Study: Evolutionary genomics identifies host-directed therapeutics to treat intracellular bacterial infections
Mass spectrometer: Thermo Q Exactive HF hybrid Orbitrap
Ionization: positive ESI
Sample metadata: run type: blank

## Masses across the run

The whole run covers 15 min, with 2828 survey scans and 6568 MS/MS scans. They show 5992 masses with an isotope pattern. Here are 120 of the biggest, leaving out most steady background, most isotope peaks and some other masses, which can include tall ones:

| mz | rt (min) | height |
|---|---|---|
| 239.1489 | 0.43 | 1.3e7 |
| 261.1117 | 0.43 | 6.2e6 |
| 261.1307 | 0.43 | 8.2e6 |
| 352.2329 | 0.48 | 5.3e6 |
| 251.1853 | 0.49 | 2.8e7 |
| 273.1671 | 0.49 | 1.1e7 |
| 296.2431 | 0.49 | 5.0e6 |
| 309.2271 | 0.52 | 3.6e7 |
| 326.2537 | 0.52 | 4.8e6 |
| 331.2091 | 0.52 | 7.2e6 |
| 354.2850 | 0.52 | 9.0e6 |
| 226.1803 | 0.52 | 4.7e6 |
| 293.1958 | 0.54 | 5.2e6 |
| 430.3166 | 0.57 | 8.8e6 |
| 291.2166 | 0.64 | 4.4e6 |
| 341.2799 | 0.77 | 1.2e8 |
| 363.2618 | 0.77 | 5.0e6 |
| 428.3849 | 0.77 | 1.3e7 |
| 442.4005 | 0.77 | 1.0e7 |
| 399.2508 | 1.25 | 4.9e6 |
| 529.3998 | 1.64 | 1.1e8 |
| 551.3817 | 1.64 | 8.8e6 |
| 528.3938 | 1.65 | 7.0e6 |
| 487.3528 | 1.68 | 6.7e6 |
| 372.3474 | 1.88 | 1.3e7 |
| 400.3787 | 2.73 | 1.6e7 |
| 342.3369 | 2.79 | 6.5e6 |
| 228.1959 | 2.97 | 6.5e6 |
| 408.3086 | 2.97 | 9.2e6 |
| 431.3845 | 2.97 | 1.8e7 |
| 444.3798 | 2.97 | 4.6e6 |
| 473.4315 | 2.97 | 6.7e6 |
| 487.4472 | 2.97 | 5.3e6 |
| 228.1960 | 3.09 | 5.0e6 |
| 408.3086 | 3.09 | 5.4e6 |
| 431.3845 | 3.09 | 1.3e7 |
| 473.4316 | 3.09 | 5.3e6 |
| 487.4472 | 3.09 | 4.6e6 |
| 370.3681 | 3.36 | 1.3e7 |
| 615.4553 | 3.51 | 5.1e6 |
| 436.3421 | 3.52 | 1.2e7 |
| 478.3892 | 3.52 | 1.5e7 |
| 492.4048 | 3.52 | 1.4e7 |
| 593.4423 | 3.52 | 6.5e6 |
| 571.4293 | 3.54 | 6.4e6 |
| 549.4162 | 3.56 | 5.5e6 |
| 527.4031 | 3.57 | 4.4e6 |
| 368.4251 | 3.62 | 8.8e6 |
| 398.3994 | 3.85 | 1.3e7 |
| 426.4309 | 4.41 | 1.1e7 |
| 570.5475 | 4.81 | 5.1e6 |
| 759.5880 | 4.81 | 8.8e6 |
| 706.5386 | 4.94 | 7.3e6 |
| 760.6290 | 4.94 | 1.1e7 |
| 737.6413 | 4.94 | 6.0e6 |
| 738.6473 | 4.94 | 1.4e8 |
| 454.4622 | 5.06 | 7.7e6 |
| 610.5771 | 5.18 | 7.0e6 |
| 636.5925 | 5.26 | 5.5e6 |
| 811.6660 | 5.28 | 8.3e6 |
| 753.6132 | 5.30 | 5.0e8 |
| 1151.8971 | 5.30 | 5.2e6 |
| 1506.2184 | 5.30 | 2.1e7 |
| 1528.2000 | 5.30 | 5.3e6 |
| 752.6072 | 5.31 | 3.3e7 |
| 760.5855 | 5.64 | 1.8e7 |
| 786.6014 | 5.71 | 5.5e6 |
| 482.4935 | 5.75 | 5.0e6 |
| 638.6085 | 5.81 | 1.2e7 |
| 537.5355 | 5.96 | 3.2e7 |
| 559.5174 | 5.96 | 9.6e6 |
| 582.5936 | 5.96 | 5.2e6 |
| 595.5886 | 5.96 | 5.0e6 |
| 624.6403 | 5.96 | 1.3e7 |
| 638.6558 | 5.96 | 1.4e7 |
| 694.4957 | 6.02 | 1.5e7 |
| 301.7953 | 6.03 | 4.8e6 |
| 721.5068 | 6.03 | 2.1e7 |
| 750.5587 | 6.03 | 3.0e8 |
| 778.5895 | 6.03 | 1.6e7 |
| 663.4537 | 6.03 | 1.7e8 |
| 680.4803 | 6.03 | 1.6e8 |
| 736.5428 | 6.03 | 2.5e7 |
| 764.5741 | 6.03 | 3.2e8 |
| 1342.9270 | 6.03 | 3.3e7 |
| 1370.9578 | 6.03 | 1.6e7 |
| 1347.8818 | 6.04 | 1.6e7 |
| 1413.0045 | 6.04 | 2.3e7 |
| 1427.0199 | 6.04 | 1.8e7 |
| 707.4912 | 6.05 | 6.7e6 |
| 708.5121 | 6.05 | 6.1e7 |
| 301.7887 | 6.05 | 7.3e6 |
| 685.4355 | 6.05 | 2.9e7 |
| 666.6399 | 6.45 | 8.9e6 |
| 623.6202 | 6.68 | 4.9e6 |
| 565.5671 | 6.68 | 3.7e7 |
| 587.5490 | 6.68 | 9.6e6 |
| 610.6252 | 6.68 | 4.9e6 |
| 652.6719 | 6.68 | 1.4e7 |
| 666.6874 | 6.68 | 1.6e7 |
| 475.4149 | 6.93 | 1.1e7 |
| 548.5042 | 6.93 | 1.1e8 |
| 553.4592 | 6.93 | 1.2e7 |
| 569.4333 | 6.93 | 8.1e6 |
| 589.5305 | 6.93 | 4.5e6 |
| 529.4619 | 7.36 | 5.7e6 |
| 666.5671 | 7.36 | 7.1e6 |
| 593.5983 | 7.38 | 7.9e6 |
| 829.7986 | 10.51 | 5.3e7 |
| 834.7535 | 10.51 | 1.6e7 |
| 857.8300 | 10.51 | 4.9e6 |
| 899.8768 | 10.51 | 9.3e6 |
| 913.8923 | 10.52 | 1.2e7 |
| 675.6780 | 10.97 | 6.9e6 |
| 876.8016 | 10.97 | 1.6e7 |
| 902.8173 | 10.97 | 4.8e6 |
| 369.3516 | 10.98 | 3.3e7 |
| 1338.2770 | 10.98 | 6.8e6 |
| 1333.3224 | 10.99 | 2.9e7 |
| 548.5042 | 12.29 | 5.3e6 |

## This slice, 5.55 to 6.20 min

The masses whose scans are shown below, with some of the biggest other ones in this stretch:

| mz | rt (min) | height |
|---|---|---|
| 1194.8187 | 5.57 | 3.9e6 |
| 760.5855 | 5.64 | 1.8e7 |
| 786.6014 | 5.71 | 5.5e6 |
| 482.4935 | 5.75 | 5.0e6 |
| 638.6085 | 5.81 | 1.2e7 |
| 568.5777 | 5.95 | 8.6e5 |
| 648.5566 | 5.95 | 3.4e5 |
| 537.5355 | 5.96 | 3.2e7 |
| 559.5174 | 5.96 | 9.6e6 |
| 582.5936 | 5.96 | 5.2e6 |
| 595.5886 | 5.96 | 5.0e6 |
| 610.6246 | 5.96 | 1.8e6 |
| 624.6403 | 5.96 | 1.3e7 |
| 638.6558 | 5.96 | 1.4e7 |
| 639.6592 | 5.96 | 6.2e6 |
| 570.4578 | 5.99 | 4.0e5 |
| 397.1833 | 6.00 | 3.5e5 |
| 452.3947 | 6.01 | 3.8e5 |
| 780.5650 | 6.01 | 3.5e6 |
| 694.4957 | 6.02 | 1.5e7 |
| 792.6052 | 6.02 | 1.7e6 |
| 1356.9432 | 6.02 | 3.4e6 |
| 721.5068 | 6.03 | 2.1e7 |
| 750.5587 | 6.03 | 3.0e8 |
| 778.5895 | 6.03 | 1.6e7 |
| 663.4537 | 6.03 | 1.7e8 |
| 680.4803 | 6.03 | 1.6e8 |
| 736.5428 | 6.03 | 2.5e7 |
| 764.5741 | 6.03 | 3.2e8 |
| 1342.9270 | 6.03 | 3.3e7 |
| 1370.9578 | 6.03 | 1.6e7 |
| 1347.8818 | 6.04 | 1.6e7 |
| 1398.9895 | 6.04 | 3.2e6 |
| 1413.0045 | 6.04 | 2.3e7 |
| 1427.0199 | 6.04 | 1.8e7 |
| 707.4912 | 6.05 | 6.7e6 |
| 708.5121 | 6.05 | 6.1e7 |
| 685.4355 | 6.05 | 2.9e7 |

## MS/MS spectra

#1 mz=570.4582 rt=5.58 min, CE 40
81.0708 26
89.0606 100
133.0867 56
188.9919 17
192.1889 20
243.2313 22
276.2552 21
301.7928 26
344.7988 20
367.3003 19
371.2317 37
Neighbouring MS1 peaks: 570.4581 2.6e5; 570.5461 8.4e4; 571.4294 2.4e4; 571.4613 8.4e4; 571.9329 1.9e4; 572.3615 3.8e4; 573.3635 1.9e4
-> Ion formula probably C29H64NO9+. A better scan would help confirm this.
Fragment ions: 81.0708: C6H9+; 89.0606: C4H9O2+; 133.0867: C6H13O3+; 276.2552: C15H34NO3+

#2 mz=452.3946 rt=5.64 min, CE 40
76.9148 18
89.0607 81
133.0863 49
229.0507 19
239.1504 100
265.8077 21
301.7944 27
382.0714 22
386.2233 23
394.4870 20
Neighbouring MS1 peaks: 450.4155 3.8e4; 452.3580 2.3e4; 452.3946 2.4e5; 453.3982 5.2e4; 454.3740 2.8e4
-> Ion C24H54NO6+, likely [M+NH4]+ of C24H50O6; structure open. Likely class: Organooxygen compounds.
Fragment ions: 239.1504: C10H23O6+
Ranked candidates for C24H50O6 [M+NH4]+: CCCCCCCCCCCCCCOCCOCCOCCOCCOCCO 51%; not listed 49%

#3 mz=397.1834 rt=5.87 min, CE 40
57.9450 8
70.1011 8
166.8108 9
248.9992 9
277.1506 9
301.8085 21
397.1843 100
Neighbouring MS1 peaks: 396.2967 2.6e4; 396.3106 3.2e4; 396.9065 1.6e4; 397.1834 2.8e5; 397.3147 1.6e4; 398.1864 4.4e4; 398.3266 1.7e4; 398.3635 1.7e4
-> Ion formula C18H30NaO8+; adduct and structure open. This ion alone may not settle the call.

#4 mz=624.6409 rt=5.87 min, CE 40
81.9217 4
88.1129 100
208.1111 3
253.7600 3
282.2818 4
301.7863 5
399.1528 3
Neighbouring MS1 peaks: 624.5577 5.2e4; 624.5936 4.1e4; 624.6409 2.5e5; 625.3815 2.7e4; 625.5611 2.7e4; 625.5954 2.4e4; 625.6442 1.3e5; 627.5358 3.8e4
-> Fragments with one fitting formula: 88.1129 C5H14N+. Ranked ion formulas (unconfirmed): C39H82N3O2+, score 0.27.

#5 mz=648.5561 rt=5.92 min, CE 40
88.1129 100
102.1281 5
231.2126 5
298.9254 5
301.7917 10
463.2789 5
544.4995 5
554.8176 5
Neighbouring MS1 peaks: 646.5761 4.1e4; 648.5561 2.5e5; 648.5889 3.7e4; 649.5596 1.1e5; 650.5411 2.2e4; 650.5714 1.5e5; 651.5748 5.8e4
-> Ion formula probably C40H74NO5+.
Fragment ions: 88.1129: C5H14N+; 102.1281: C6H16N+; 231.2126: C17H27+

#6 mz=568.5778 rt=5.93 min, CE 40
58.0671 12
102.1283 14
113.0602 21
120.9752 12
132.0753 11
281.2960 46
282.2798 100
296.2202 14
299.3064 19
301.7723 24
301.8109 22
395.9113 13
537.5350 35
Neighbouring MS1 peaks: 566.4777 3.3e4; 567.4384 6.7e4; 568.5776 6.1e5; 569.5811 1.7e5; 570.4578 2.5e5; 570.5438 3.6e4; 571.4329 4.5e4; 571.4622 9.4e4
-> Fragments with one fitting formula: 113.0602 C6H9O2+, 102.1283 C6H16N+.

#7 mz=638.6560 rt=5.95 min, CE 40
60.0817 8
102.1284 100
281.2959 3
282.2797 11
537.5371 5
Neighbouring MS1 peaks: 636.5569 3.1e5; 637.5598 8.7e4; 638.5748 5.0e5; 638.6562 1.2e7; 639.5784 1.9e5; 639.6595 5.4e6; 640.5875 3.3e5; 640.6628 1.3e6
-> Ranked ion formulas (unconfirmed): C40H84N3O2+, score 0.65. Under C40H84N3O2+: assigned product ions: 537.5371 C34H69N2O2+, 102.1284 C6H16N+, 60.0817 C3H10N+.

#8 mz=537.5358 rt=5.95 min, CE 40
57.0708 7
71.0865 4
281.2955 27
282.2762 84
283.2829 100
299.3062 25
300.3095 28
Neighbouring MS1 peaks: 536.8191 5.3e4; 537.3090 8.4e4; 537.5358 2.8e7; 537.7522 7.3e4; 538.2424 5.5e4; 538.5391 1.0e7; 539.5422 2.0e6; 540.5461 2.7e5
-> Ion formula probably C34H69N2O2+. The call may need more than this one scan. Much of the strong signal is not assigned to this ion.

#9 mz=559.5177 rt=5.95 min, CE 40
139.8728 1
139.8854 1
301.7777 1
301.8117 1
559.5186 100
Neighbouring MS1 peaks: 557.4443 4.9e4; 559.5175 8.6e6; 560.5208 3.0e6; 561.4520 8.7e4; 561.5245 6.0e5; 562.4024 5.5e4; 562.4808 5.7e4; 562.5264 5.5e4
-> Likely inorganic or metal-containing ion.

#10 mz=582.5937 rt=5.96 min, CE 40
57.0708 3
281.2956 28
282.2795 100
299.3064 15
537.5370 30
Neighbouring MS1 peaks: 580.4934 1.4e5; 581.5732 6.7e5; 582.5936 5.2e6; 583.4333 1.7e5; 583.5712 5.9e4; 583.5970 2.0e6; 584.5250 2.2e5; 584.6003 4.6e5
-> Ion formula probably C36H76N3O2+.

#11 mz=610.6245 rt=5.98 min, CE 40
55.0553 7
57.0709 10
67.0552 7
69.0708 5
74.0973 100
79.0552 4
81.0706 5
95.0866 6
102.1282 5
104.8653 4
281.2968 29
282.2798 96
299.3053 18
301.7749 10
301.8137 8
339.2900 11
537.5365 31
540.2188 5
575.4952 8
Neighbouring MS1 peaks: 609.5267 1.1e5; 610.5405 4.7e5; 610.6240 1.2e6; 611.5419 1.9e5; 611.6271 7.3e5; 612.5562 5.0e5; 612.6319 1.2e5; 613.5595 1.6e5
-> Fragments with one fitting formula: 95.0866 C7H11+, 74.0973 C4H12N+, 69.0708 C5H9+.

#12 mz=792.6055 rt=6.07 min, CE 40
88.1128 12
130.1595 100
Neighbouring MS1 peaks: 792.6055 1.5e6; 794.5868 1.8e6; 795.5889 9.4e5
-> Fragments with one fitting formula: 130.1595 C8H20N+, 88.1128 C5H14N+.

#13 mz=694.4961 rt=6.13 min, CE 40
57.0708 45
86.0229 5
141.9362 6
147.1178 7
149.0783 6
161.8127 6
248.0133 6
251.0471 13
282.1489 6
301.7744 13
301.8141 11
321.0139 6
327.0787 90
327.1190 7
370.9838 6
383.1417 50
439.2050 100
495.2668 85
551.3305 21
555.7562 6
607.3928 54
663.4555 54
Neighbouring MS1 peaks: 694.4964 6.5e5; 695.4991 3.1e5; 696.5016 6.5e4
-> Ion formula probably C43H69NO4P+. A better scan would help confirm this.

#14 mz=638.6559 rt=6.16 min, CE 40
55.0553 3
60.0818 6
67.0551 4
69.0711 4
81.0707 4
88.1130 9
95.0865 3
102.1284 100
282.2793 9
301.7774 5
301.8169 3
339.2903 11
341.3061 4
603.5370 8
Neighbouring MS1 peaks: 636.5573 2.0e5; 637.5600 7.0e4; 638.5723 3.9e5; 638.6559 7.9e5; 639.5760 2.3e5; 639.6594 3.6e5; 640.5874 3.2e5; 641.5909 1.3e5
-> Fragments with one fitting formula: 102.1284 C6H16N+, 88.1130 C5H14N+. Ranked ion formulas (unconfirmed): C40H84N3O2+, score 0.34.

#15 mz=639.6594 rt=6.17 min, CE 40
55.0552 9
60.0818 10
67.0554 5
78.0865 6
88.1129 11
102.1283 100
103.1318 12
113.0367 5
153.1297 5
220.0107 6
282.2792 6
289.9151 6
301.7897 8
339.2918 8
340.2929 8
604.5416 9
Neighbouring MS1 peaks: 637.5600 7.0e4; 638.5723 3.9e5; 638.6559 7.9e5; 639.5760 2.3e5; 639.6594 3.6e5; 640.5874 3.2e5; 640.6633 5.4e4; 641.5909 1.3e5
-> Fragments with one fitting formula: 102.1283 C6H16N+, 88.1129 C5H14N+.

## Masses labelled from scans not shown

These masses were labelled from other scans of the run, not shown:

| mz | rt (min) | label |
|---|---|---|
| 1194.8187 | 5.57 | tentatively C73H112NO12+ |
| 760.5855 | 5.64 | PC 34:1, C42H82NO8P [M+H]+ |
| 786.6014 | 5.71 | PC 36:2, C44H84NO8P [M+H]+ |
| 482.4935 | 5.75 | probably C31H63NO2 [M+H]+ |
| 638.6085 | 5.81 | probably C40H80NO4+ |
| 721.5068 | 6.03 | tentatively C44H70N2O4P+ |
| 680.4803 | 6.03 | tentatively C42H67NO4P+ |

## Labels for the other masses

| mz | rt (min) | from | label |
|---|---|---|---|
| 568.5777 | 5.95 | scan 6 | not assigned |
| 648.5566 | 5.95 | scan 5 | tentatively C40H74NO5+ |
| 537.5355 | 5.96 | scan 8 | tentatively C34H69N2O2+ (the spectrum may be mixed) |
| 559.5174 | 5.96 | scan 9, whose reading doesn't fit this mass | not assigned |
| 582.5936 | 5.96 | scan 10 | tentatively C36H76N3O2+ |
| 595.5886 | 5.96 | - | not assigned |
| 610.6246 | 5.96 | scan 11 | not assigned |
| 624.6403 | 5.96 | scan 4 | not assigned |
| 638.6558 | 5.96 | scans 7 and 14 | not assigned |
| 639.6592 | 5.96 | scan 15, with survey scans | probably an isotope peak of 638.6558 |
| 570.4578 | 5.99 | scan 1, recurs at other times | tentatively C29H64NO9+ (perhaps background, or a peak's tail) |
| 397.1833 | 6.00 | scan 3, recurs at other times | probably C18H30NaO8+ (perhaps background, or a peak's tail) |
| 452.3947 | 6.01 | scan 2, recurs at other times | probably C24H50O6 [M+NH4]+ (perhaps background, or a peak's tail) |
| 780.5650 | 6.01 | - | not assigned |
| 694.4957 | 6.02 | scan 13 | tentatively C43H69NO4P+ |
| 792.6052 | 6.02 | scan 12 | not assigned |
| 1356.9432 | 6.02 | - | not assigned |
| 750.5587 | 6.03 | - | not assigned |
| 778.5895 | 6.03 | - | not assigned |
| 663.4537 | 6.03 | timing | probably [M+H]+ of the molecule that gives 680.4803 (tentatively C42H63O4P) |
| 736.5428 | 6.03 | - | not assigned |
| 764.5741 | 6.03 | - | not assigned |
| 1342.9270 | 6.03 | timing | probably [2M+NH4]+ of the molecule that gives 680.4803 (tentatively C42H63O4P) |
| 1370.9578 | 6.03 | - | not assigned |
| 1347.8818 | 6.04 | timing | probably [2M+Na]+ of the molecule that gives 680.4803 (tentatively C42H63O4P) |
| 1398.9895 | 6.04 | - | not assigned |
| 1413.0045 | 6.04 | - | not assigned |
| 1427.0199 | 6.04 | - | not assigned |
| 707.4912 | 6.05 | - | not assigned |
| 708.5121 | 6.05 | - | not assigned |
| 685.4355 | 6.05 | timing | probably [M+Na]+ of the molecule that gives 680.4803 (tentatively C42H63O4P) |

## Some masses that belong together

- At 6.03 min, 5 masses probably come from one molecule, C42H63O4P: 680.4803 [M+NH4]+, 663.4537 [M+H]+, 685.4355 [M+Na]+, 1347.8818 [2M+Na]+ and 1342.9270 [2M+NH4]+.